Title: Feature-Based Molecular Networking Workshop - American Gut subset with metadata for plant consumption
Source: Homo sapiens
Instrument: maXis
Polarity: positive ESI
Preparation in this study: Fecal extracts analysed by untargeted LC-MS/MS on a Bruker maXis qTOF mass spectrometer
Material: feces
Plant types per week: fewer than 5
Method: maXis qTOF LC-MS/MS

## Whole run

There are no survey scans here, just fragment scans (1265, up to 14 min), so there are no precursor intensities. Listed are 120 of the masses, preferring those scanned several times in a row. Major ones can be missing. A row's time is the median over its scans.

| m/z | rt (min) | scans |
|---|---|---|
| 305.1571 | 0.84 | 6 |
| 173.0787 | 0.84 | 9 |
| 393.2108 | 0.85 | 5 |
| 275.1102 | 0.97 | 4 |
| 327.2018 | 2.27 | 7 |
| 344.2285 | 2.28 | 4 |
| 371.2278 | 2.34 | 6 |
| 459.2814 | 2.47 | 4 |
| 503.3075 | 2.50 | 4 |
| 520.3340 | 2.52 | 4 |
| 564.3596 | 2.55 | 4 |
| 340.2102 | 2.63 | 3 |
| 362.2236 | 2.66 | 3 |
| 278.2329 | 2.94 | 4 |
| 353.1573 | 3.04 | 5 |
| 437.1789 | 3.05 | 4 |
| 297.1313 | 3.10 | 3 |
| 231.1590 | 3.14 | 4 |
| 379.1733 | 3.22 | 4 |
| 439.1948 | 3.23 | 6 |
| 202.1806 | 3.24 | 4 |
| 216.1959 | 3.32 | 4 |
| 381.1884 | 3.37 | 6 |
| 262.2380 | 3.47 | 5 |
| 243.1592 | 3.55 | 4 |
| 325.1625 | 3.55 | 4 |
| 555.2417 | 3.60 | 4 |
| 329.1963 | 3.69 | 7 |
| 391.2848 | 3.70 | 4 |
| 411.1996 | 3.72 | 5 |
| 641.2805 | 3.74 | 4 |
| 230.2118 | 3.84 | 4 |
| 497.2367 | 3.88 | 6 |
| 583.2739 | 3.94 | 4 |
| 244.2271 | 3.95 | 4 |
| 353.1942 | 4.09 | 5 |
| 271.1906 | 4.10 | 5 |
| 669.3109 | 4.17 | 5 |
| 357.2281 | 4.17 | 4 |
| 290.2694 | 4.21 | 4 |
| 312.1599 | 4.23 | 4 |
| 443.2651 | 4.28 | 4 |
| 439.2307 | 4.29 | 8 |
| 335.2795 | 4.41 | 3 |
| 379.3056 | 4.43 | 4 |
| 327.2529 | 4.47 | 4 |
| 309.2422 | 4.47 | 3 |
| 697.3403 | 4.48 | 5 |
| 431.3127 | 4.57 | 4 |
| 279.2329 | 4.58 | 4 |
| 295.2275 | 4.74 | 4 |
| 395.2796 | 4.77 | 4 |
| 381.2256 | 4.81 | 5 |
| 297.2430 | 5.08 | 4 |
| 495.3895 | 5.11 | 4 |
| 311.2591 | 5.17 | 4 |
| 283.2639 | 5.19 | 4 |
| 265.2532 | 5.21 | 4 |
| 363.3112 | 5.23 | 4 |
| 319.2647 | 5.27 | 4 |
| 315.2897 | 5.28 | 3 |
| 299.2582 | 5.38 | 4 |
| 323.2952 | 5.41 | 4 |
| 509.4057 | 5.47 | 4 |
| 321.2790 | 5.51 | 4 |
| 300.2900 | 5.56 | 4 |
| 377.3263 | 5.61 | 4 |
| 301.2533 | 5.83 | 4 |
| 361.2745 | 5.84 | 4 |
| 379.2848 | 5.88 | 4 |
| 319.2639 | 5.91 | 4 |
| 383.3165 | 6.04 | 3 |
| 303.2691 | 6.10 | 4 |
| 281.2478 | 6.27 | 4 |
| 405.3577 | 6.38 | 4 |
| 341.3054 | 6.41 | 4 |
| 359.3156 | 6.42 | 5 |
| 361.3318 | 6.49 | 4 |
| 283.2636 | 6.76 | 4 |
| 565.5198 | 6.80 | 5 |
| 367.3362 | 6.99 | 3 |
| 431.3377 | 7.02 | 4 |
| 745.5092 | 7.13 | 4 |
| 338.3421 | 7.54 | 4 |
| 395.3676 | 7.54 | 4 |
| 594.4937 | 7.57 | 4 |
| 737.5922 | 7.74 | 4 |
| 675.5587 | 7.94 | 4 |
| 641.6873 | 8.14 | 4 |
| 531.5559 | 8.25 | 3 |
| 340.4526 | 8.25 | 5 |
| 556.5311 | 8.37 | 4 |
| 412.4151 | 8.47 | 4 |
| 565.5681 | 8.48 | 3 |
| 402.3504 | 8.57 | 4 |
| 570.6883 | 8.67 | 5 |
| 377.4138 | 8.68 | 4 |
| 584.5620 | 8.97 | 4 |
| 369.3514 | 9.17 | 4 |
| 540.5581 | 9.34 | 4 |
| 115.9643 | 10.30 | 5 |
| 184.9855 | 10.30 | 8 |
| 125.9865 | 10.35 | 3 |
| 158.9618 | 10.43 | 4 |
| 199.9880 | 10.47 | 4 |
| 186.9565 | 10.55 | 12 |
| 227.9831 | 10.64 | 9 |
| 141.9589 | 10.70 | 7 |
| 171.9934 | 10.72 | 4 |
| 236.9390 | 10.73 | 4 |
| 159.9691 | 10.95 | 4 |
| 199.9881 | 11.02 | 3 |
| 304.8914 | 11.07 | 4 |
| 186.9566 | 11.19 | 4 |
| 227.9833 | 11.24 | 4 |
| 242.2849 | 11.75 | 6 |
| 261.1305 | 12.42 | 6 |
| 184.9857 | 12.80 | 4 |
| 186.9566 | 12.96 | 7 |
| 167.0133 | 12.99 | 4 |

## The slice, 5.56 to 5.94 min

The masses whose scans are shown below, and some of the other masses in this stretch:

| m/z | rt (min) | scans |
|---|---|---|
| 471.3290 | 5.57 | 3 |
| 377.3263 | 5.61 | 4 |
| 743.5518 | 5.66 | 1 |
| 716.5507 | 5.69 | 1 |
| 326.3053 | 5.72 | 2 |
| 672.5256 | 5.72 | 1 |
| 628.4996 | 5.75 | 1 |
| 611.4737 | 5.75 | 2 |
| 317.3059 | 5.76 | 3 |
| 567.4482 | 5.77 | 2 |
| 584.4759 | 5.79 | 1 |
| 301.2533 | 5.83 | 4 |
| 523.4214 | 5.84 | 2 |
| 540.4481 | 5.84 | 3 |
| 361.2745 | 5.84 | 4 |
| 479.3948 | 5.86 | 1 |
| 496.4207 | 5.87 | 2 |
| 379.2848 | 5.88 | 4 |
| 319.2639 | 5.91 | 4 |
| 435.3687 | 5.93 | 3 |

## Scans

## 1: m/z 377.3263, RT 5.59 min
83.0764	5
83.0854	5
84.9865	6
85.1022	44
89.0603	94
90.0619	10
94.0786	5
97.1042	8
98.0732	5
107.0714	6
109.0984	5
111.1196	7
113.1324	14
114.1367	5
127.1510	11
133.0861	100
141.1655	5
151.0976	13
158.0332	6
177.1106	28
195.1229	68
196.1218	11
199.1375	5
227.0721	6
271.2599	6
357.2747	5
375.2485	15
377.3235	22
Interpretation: C21H45O5+; most likely C21H44O5 as [M+H]+. No structure assigned. Likely class: Organooxygen compounds.
Ranked candidates for C21H44O5 [M+H]+:
- 0.43 2-[2-[2-(2-tridecoxyethoxy)ethoxy]ethoxy]ethanol, CCCCCCCCCCCCCOCCOCCOCCOCCO
- 0.05 2-[2-[2-[2-(11-methyldodecoxy)ethoxy]ethoxy]ethoxy]ethanol, CC(C)CCCCCCCCCCOCCOCCOCCOCCO
- 0.52 not listed
Annotated peaks:
- 377.3235 C21H45O5+ precursor
- 195.1229 C8H19O5+
- 151.0976 C6H15O4+
- 113.1324 C8H17+
- 107.0714 C4H11O3+
- 85.1022 C6H13+
- 83.0854 C6H11+

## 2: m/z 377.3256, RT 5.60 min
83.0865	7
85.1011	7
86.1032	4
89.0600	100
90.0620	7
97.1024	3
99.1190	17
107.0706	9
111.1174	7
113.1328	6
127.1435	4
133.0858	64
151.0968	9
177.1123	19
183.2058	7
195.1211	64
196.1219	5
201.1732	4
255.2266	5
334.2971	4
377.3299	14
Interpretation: C21H45O5+; most likely C21H44O5 as [M+H]+. No structure assigned. Likely class: Organooxygen compounds.
Ranked candidates for C21H44O5 [M+H]+:
- 0.43 2-[2-[2-(2-tridecoxyethoxy)ethoxy]ethoxy]ethanol, CCCCCCCCCCCCCOCCOCCOCCOCCO
- 0.05 2-[2-[2-[2-(11-methyldodecoxy)ethoxy]ethoxy]ethoxy]ethanol, CC(C)CCCCCCCCCCOCCOCCOCCOCCO
- 0.52 not listed
Annotated peaks:
- 377.3299 C21H45O5+ precursor
- 151.0968 C6H15O4+
- 113.1328 C8H17+
- 111.1174 C8H15+
- 107.0706 C4H11O3+
- 85.1011 C6H13+
- 83.0865 C6H11+

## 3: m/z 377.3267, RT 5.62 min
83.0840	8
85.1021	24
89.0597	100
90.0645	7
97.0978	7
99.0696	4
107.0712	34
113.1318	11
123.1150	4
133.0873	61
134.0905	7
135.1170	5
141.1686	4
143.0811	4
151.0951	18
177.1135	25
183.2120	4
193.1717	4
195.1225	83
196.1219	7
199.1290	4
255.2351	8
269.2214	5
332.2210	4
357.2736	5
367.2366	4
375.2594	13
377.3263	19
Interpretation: C21H45O5+; most likely C21H44O5 as [M+H]+. No structure assigned. Likely class: Organooxygen compounds.
Ranked candidates for C21H44O5 [M+H]+:
- 0.43 2-[2-[2-(2-tridecoxyethoxy)ethoxy]ethoxy]ethanol, CCCCCCCCCCCCCOCCOCCOCCOCCO
- 0.05 2-[2-[2-[2-(11-methyldodecoxy)ethoxy]ethoxy]ethoxy]ethanol, CC(C)CCCCCCCCCCOCCOCCOCCOCCO
- 0.52 not listed
Annotated peaks:
- 377.3263 C21H45O5+ precursor
- 195.1225 C8H19O5+
- 183.2120 C13H27+
- 135.1170 C10H15+
- 113.1318 C8H17+
- 107.0712 C4H11O3+
- 85.1021 C6H13+

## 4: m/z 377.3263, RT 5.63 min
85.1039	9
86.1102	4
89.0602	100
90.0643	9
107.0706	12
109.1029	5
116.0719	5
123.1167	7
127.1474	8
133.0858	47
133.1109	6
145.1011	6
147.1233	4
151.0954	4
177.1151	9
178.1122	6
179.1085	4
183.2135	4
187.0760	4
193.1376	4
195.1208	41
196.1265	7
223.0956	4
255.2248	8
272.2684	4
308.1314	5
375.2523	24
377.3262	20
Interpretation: Small ions: 145.1011 C11H13+, 127.1474 C9H19+, 123.1167 C9H15+, 116.0719 C5H10NO2+, 107.0706 C4H11O3+, 89.0602 C4H9O2+.

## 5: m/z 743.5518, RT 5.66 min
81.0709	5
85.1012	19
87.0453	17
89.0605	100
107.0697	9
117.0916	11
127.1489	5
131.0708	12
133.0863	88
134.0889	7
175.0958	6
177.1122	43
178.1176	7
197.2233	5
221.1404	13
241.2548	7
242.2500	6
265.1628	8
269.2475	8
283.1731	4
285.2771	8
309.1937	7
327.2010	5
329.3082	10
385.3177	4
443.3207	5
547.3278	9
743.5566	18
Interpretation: C38H79O13+; most likely C38H78O13 as [M+H]+. No structure assigned. Likely class: Organooxygen compounds.
Ranked candidates for C38H78O13 [M+H]+:
- 0.46 CCCCCCCCCCCCCCOCCOCCOCCOCCOCCOCCOCCOCCOCCOCCOCCOCCO
- 0.54 not listed
Annotated peaks:
- 743.5566 C38H79O13+ precursor
- 329.3082 C20H41O3+
- 327.2010 C14H31O8+
- 309.1937 C14H29O7+
- 269.2475 C17H33O2+
- 241.2548 C16H33O+
- 221.1404 C10H21O5+
- 177.1122 C8H17O4+
- 175.0958 C8H15O4+
- 133.0863 C6H13O3+
- 131.0708 C6H11O3+
- 127.1489 C9H19+
- 117.0916 C6H13O2+
- 107.0697 C4H11O3+
- 89.0605 C4H9O2+
- 87.0453 C4H7O2+
- 85.1012 C6H13+
- 81.0709 C6H9+

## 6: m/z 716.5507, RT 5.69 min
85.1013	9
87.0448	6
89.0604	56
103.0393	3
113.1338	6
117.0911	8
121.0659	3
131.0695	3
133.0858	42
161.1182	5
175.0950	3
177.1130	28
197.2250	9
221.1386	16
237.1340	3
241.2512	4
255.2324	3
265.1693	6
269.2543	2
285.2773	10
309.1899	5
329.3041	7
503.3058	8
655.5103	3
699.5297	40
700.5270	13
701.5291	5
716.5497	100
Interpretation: Ion formula C36H78NO12+; adduct and structure open. Likely class: Organooxygen compounds.
Annotated peaks:
- 716.5497 C36H78NO12+ precursor
- 700.5270 C35H74NO12+ loss of CH4
- 699.5297 C36H75O12+ loss of NH3
- 503.3058 C22H47O12+
- 329.3041 C20H41O3+
- 309.1899 C14H29O7+
- 265.1693 C15H23NO3+•
- 255.2324 C16H31O2+
- 237.1340 C10H21O6+
- 221.1386 C10H21O5+
- 177.1130 C8H17O4+
- 161.1182 C8H17O3+
- 133.0858 C6H13O3+
- 131.0695 C6H11O3+
- 121.0659 C8H9O+
- 117.0911 C6H13O2+
- 113.1338 C8H17+
- 103.0393 C4H7O3+
- 89.0604 C4H9O2+
- 87.0448 C4H7O2+
- 85.1013 C6H13+

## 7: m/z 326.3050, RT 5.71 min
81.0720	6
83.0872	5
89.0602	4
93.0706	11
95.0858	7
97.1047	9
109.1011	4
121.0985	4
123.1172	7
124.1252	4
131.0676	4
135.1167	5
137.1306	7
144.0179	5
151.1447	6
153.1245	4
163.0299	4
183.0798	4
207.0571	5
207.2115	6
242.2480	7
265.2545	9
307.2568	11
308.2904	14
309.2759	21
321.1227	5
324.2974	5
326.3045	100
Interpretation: Ion formula C20H40NO2+; adduct and structure open.

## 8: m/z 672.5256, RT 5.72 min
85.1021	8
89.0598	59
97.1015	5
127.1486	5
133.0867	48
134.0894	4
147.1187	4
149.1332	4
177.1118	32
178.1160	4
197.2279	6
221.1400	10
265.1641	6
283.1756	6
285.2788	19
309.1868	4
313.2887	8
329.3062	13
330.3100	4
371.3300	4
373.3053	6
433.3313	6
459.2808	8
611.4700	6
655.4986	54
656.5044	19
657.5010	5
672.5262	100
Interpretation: C34H74NO11+; most likely C34H70O11 as [M+NH4]+. No structure assigned. Likely class: Organooxygen compounds.
Ranked candidates for C34H70O11 [M+NH4]+:
- 0.49 CCCCCCCCCCCCCCOCCOCCOCCOCCOCCOCCOCCOCCOCCOCCO
- 0.51 not listed
Annotated peaks:
- 672.5262 C34H74NO11+ precursor
- 655.4986 C34H71O11+ loss of NH3
- 459.2808 C20H43O11+
- 329.3062 C20H41O3+
- 313.2887 C23H37+
- 309.1868 C21H25O2+
- 285.2788 C18H37O2+
- 283.1756 C12H27O7+
- 265.1641 C12H25O6+
- 221.1400 C10H21O5+
- 197.2279 C14H29+
- 177.1118 C8H17O4+
- 149.1332 C11H17+
- 133.0867 C6H13O3+
- 127.1486 C9H19+
- 97.1015 C7H13+
- 89.0598 C4H9O2+
- 85.1021 C6H13+

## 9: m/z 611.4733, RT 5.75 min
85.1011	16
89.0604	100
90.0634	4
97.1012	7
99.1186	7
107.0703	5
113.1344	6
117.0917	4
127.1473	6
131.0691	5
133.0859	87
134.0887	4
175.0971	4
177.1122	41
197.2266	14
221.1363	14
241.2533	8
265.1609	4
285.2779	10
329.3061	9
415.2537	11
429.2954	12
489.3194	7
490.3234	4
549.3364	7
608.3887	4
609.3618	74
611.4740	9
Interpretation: Tentatively CCCCCCCCCCCCCCOCCOCCOCCOCCOCCOCCOCCOCCOCCO or a related isomer (C32H66O10, [M+H]+).
Ranked candidates for C32H66O10 [M+H]+:
- 0.34 CCCCCCCCCCCCCCOCCOCCOCCOCCOCCOCCOCCOCCOCCO
- 0.66 not listed
Annotated peaks:
- 611.4740 C32H67O10+ precursor
- 415.2537 C18H39O10+
- 329.3061 C20H41O3+
- 285.2779 C18H37O2+
- 265.1609 C19H21O+
- 241.2533 C16H33O+
- 197.2266 C14H29+
- 177.1122 C8H17O4+
- 175.0971 C8H15O4+
- 133.0859 C6H13O3+
- 127.1473 C9H19+
- 117.0917 C6H13O2+
- 107.0703 C4H11O3+
- 97.1012 C7H13+
- 89.0604 C4H9O2+
- 85.1011 C6H13+

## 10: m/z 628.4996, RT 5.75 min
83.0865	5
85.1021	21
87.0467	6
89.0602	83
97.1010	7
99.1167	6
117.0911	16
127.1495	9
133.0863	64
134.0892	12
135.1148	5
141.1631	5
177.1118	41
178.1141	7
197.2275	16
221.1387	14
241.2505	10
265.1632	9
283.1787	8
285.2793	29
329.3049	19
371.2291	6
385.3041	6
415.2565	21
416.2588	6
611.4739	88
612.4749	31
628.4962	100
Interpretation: Appears at about the same time as scan 9, and together they fit one molecule, C32H66O10, as [M+H]+ there and [M+NH4]+ here. That would make the ion C32H70NO10+.
Annotated peaks:
- 628.4962 C32H70NO10+ precursor
- 611.4739 C32H67O10+ loss of NH3
- 415.2565 C18H39O10+
- 371.2291 C16H35O9+
- 329.3049 C20H41O3+
- 285.2793 C18H37O2+
- 221.1387 C10H21O5+
- 197.2275 C14H29+
- 177.1118 C8H17O4+
- 141.1631 C10H21+
- 133.0863 C6H13O3+
- 127.1495 C9H19+
- 117.0911 C6H13O2+
- 99.1167 C7H15+
- 97.1010 C7H13+
- 89.0602 C4H9O2+
- 85.1021 C6H13+
- 83.0865 C6H11+

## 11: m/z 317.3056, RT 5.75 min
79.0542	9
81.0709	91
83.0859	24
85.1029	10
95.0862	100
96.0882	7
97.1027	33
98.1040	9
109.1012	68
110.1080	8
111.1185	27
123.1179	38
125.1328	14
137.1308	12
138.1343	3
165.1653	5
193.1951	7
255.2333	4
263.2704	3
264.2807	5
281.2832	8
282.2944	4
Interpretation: C19H41O3+; most likely C19H40O3 as [M+H]+. No structure assigned. Likely class: Fatty Acyls.
Annotated peaks:
- 281.2832 C19H37O+ loss of 2 H2O
- 255.2333 C16H31O2+
- 165.1653 C12H21+
- 125.1328 C9H17+
- 123.1179 C9H15+
- 109.1012 C8H13+
- 95.0862 C7H11+
- 83.0859 C6H11+
- 81.0709 C6H9+
- 79.0542 C6H7+

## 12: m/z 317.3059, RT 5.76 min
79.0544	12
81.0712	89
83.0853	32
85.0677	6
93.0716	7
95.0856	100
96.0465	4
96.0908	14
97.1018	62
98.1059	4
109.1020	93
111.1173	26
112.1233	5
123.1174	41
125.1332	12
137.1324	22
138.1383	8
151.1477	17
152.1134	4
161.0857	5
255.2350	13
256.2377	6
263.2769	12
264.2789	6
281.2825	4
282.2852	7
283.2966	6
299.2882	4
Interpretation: C19H41O3+; most likely C19H40O3 as [M+H]+. No structure assigned. Likely class: Fatty Acyls.
Annotated peaks:
- 151.1477 C11H19+
- 137.1324 C10H17+
- 125.1332 C9H17+
- 123.1174 C9H15+
- 111.1173 C8H15+
- 109.1020 C8H13+
- 97.1018 C7H13+
- 95.0856 C7H11+
- 83.0853 C6H11+
- 81.0712 C6H9+
- 79.0544 C6H7+

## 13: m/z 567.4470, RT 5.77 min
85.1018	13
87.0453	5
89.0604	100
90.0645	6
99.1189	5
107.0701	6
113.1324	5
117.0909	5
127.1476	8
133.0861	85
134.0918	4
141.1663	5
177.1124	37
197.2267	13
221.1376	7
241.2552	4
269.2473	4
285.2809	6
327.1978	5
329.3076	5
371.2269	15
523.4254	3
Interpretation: Tentatively CCCCCCCCCCCCCCOCCOCCOCCOCCOCCOCCOCCOCCO or a related isomer (C30H62O9, [M+H]+). Likely class: Organooxygen compounds.
Ranked candidates for C30H62O9 [M+H]+:
- 0.30 CCCCCCCCCCCCCCOCCOCCOCCOCCOCCOCCOCCOCCO
- 0.70 not listed
Annotated peaks:
- 371.2269 C16H35O9+
- 329.3076 C20H41O3+
- 285.2809 C18H37O2+
- 221.1376 C10H21O5+
- 197.2267 C14H29+
- 177.1124 C8H17O4+
- 133.0861 C6H13O3+
- 127.1476 C9H19+
- 117.0909 C6H13O2+
- 113.1324 C8H17+
- 107.0701 C4H11O3+
- 89.0604 C4H9O2+
- 87.0453 C4H7O2+
- 85.1018 C6H13+

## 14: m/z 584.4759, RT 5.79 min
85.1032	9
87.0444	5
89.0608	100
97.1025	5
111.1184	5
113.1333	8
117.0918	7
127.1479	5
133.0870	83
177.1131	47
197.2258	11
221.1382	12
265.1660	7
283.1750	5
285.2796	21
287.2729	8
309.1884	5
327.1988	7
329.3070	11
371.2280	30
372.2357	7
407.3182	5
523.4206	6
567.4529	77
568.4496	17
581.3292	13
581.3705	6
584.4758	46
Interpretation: Elutes with scan 13, and the two masses fit one molecule, C30H62O9, as [M+H]+ there and [M+NH4]+ here. Tentatively CCCCCCCCCCCCCCOCCOCCOCCOCCOCCOCCOCCOCCO or a related isomer (C30H62O9, [M+NH4]+). Likely class: Organooxygen compounds.
Ranked candidates for C30H62O9 [M+NH4]+:
- 0.42 CCCCCCCCCCCCCCOCCOCCOCCOCCOCCOCCOCCOCCO
- 0.58 not listed
Annotated peaks:
- 584.4758 C30H66NO9+ precursor
- 523.4206 C28H59O8+ loss of C2H7NO
- 371.2280 C16H35O9+
- 287.2729 C21H35+
- 285.2796 C18H37O2+
- 283.1750 C12H27O7+
- 265.1660 C12H25O6+
- 221.1382 C10H21O5+
- 197.2258 C14H29+
- 177.1131 C8H17O4+
- 133.0870 C6H13O3+
- 127.1479 C9H19+
- 117.0918 C6H13O2+
- 113.1333 C8H17+
- 97.1025 C7H13+
- 89.0608 C4H9O2+
- 87.0444 C4H7O2+

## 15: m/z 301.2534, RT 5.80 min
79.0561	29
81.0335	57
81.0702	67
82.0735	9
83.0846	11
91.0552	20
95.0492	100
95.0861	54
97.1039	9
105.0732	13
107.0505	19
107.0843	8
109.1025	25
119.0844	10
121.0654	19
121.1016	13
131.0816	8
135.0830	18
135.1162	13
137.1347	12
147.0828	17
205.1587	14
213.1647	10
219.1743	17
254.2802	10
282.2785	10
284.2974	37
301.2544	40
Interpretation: Ion formula C21H33O+; adduct and structure open.
Ranked candidates for C21H32O [M+H]+:
- 0.16 2-[(1E,8Z,11Z)-heptadeca-1,8,11-trienyl]furan, CCCCCC=CCC=CCCCCCC=Cc1ccco1
- 0.84 not listed
Annotated peaks:
- 301.2544 C21H33O+ precursor
- 219.1743 C15H23O+ loss of C6H10
- 213.1647 C16H21+ loss of C5H12O
- 205.1587 C14H21O+ loss of C7H12
- 135.1162 C10H15+
- 121.1016 C9H13+
- 121.0654 C8H9O+
- 109.1025 C8H13+
- 107.0505 C7H7O+
- 95.0861 C7H11+
- 95.0492 C6H7O+
- 91.0552 C7H7+
- 83.0846 C6H11+
- 81.0702 C6H9+
- 81.0335 C5H5O+

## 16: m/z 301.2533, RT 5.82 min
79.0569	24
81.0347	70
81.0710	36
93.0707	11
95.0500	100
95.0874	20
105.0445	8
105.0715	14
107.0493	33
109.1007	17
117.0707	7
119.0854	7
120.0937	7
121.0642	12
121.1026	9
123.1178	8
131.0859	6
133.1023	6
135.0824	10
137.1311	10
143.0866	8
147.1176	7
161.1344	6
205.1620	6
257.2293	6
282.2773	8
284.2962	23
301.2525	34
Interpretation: Ion formula C21H33O+; adduct and structure open.
Annotated peaks:
- 301.2525 C21H33O+ precursor
- 147.1176 C11H15+
- 143.0866 C11H11+
- 133.1023 C10H13+
- 131.0859 C10H11+
- 123.1178 C9H15+
- 121.1026 C9H13+
- 121.0642 C8H9O+
- 119.0854 C9H11+
- 117.0707 C9H9+
- 109.1007 C8H13+
- 107.0493 C7H7O+
- 95.0500 C6H7O+
- 93.0707 C7H9+
- 81.0710 C6H9+
- 81.0347 C5H5O+

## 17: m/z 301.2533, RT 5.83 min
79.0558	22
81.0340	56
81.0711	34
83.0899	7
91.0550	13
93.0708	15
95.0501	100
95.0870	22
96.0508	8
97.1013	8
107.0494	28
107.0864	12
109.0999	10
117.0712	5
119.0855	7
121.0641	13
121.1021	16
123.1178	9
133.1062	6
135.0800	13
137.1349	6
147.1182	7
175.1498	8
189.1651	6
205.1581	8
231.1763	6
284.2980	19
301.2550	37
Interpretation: Ion formula C21H33O+; adduct and structure open.
Ranked candidates:
- 0.44 2-[(1E,8Z,11Z)-heptadeca-1,8,11-trienyl]furan, CCCCCC=CCC=CCCCCCC=Cc1ccco1 as [M+H]+
- 0.09 1,4-Epoxy-16-hydroxyheneicos-1,3,12,14-tetraene, CCCCCC(O)C=CC=CCCCCCCCc1ccco1 as [M+H-H2O]+
- 0.47 not listed
Annotated peaks:
- 301.2550 C21H33O+ precursor
- 231.1763 C16H23O+ loss of C5H10
- 205.1581 C14H21O+ loss of C7H12
- 189.1651 C14H21+
- 175.1498 C13H19+
- 147.1182 C11H15+
- 135.0800 C9H11O+
- 123.1178 C9H15+
- 121.1021 C9H13+
- 121.0641 C8H9O+
- 119.0855 C9H11+
- 117.0712 C9H9+
- 107.0864 C8H11+
- 107.0494 C7H7O+
- 97.1013 C7H13+
- 95.0501 C6H7O+
- 93.0708 C7H9+
- 91.0550 C7H7+
- 81.0711 C6H9+
- 81.0340 C5H5O+

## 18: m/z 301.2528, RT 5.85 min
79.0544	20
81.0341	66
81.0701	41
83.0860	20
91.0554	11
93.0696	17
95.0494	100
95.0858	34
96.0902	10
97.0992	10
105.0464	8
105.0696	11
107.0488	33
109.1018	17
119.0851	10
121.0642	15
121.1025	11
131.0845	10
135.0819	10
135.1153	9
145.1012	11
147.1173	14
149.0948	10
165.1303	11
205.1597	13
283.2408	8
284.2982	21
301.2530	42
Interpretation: Ion formula C21H33O+; adduct and structure open.
Annotated peaks:
- 301.2530 C21H33O+ precursor
- 283.2408 C21H31+ loss of H2O
- 205.1597 C14H21O+ loss of C7H12
- 147.1173 C11H15+
- 145.1012 C11H13+
- 135.0819 C9H11O+
- 121.1025 C9H13+
- 121.0642 C8H9O+
- 119.0851 C9H11+
- 109.1018 C8H13+
- 107.0488 C7H7O+
- 105.0696 C8H9+
- 95.0858 C7H11+
- 95.0494 C6H7O+
- 93.0696 C7H9+
- 91.0554 C7H7+
- 83.0860 C6H11+
- 81.0701 C6H9+
- 81.0341 C5H5O+
- 79.0544 C6H7+

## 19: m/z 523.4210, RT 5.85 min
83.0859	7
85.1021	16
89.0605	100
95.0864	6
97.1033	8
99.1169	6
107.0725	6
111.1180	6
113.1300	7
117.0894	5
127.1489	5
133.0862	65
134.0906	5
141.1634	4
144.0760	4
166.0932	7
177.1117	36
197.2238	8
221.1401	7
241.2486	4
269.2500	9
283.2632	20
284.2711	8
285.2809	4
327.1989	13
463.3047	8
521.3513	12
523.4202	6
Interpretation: C28H59O8+; most likely C28H58O8 as [M+H]+. No structure assigned. Likely class: Organooxygen compounds.
Ranked candidates for C28H58O8 [M+H]+:
- 0.37 CCCCCCCCCCCCCCOCCOCCOCCOCCOCCOCCOCCO
- 0.63 not listed
Annotated peaks:
- 523.4202 C28H59O8+ precursor
- 285.2809 C18H37O2+
- 283.2632 C18H35O2+
- 269.2500 C17H33O2+
- 141.1634 C10H21+
- 127.1489 C9H19+
- 111.1180 C8H15+
- 99.1169 C7H15+
- 95.0864 C7H11+
- 85.1021 C6H13+
- 83.0859 C6H11+

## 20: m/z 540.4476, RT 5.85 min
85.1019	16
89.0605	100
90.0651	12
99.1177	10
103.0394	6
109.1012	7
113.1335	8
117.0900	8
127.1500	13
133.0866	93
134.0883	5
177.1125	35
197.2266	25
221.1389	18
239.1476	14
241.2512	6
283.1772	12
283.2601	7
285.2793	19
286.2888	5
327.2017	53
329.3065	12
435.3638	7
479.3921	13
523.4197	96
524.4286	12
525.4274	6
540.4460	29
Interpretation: Comes out with scan 19, and together they fit one molecule, C28H58O8, as [M+H]+ there and [M+NH4]+ here. Tentatively CCCCCCCCCCCCCCOCCOCCOCCOCCOCCOCCOCCO or a related isomer (C28H58O8, [M+NH4]+). Likely class: Organooxygen compounds.
Annotated peaks:
- 540.4460 C28H62NO8+ precursor
- 523.4197 C28H59O8+ loss of NH3
- 479.3921 C26H55O7+ loss of C2H7NO
- 327.2017 C14H31O8+
- 285.2793 C18H37O2+
- 283.1772 C12H27O7+
- 197.2266 C14H29+
- 113.1335 C8H17+
- 109.1012 C8H13+
- 103.0394 C4H7O3+
- 99.1177 C7H15+
- 85.1019 C6H13+

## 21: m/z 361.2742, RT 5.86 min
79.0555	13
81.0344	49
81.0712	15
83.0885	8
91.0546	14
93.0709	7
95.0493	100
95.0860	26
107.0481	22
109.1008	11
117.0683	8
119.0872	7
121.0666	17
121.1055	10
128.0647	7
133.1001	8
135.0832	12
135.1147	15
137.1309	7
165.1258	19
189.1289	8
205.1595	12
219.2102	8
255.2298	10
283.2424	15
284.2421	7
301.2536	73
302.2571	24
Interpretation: Ion formula probably C23H37O3+.
Annotated peaks:
- 301.2536 C21H33O+ loss of C2H4O2
- 283.2424 C21H31+ loss of C2H6O3
- 219.2102 C16H27+
- 205.1595 C14H21O+
- 189.1289 C13H17O+
- 109.1008 C8H13+
- 95.0860 C7H11+
- 95.0493 C6H7O+
- 93.0709 C7H9+
- 91.0546 C7H7+
- 81.0712 C6H9+
- 81.0344 C5H5O+
- 79.0555 C6H7+

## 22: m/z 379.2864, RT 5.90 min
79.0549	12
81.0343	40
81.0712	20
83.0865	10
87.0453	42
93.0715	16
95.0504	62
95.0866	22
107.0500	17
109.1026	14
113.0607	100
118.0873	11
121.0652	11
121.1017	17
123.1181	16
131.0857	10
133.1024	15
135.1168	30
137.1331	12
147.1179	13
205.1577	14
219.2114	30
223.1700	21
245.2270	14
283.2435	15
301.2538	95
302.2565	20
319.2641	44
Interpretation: Tentatively Persenone A, CCCCCC=CCC=CCCCCCC=CC(=O)CC(O)COC(C)=O or a related isomer (C23H38O4, [M+H]+).
Annotated peaks:
- 319.2641 C21H35O2+ loss of C2H4O2
- 301.2538 C21H33O+ loss of C2H6O3
- 283.2435 C21H31+
- 245.2270 C18H29+
- 223.1700 C14H23O2+
- 219.2114 C16H27+
- 205.1577 C14H21O+
- 147.1179 C11H15+
- 137.1331 C10H17+
- 135.1168 C10H15+
- 133.1024 C10H13+
- 131.0857 C10H11+
- 123.1181 C9H15+
- 121.1017 C9H13+
- 121.0652 C8H9O+
- 113.0607 C6H9O2+
- 109.1026 C8H13+
- 107.0500 C7H7O+
- 95.0866 C7H11+
- 95.0504 C6H7O+
- 87.0453 C4H7O2+
- 83.0865 C6H11+
- 81.0712 C6H9+
- 81.0343 C5H5O+
- 79.0549 C6H7+

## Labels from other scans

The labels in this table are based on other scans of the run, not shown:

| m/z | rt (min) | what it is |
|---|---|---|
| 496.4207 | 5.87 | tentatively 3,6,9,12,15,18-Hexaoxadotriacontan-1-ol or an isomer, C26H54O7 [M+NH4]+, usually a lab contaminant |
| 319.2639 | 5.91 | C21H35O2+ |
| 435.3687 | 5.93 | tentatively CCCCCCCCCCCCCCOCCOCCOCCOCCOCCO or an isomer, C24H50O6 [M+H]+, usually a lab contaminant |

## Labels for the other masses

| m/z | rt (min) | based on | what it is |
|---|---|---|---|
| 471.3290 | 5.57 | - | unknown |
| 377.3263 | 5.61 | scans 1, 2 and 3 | probably C21H44O5 [M+H]+ |
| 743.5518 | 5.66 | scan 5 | probably C38H78O13 [M+H]+ |
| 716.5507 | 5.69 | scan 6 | C36H78NO12+, in a PEG-type series, so probably a contaminant |
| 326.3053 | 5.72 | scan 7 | probably C20H40NO2+ |
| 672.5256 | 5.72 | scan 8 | probably C34H70O11 [M+NH4]+, in a PEG-type series, so probably a contaminant |
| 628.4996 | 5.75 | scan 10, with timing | probably [M+NH4]+ of the molecule that gives 611.4737 (tentatively CCCCCCCCCCCCCCOCCOCCOCCOCCOCCOCCOCCOCCOCCO or an isomer), usually a lab contaminant |
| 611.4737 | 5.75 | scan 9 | tentatively CCCCCCCCCCCCCCOCCOCCOCCOCCOCCOCCOCCOCCOCCO or an isomer, C32H66O10 [M+H]+, usually a lab contaminant |
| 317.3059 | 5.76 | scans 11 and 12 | probably C19H40O3 [M+H]+ |
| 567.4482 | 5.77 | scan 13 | tentatively CCCCCCCCCCCCCCOCCOCCOCCOCCOCCOCCOCCOCCO or an isomer, C30H62O9 [M+H]+, usually a lab contaminant |
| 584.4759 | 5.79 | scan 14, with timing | probably [M+NH4]+ of the molecule that gives 567.4482 (tentatively CCCCCCCCCCCCCCOCCOCCOCCOCCOCCOCCOCCOCCO or an isomer), usually a lab contaminant |
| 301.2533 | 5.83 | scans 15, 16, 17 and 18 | C21H33O+ |
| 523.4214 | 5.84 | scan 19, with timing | probably [M+H]+ of the molecule that gives 540.4481 (tentatively CCCCCCCCCCCCCCOCCOCCOCCOCCOCCOCCOCCO or an isomer), usually a lab contaminant |
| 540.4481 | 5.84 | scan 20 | tentatively CCCCCCCCCCCCCCOCCOCCOCCOCCOCCOCCOCCO or an isomer, C28H58O8 [M+NH4]+, usually a lab contaminant |
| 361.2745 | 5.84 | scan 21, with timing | probably [M+H-H2O]+ of the molecule that gives 379.2848 (tentatively Persenone A or an isomer) |
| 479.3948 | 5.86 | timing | probably [M+H]+ of the molecule that gives 496.4207 (tentatively 3,6,9,12,15,18-Hexaoxadotriacontan-1-ol or an isomer), usually a lab contaminant |
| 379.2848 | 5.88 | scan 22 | tentatively Persenone A or an isomer, C23H38O4 [M+H]+ |

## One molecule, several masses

- At 5.75 min, 2 masses probably come from one molecule, tentatively CCCCCCCCCCCCCCOCCOCCOCCOCCOCCOCCOCCOCCOCCO or an isomer (C32H66O10), usually a lab contaminant: 611.4737 [M+H]+ and 628.4996 [M+NH4]+.
- At 5.77 min, 2 masses probably come from one molecule, tentatively CCCCCCCCCCCCCCOCCOCCOCCOCCOCCOCCOCCOCCO or an isomer (C30H62O9), usually a lab contaminant: 567.4482 [M+H]+ and 584.4759 [M+NH4]+.
- At 5.84 min, 2 masses probably come from one molecule, tentatively CCCCCCCCCCCCCCOCCOCCOCCOCCOCCOCCOCCO or an isomer (C28H58O8), usually a lab contaminant: 540.4481 [M+NH4]+ and 523.4214 [M+H]+.
- At 5.87 min, 2 masses probably come from one molecule, tentatively 3,6,9,12,15,18-Hexaoxadotriacontan-1-ol or an isomer (C26H54O7), usually a lab contaminant: 496.4207 [M+NH4]+ and 479.3948 [M+H]+.
- At 5.88 min, 2 masses probably come from one molecule, tentatively Persenone A or an isomer (C23H38O4): 379.2848 [M+H]+ and 361.2745 [M+H-H2O]+.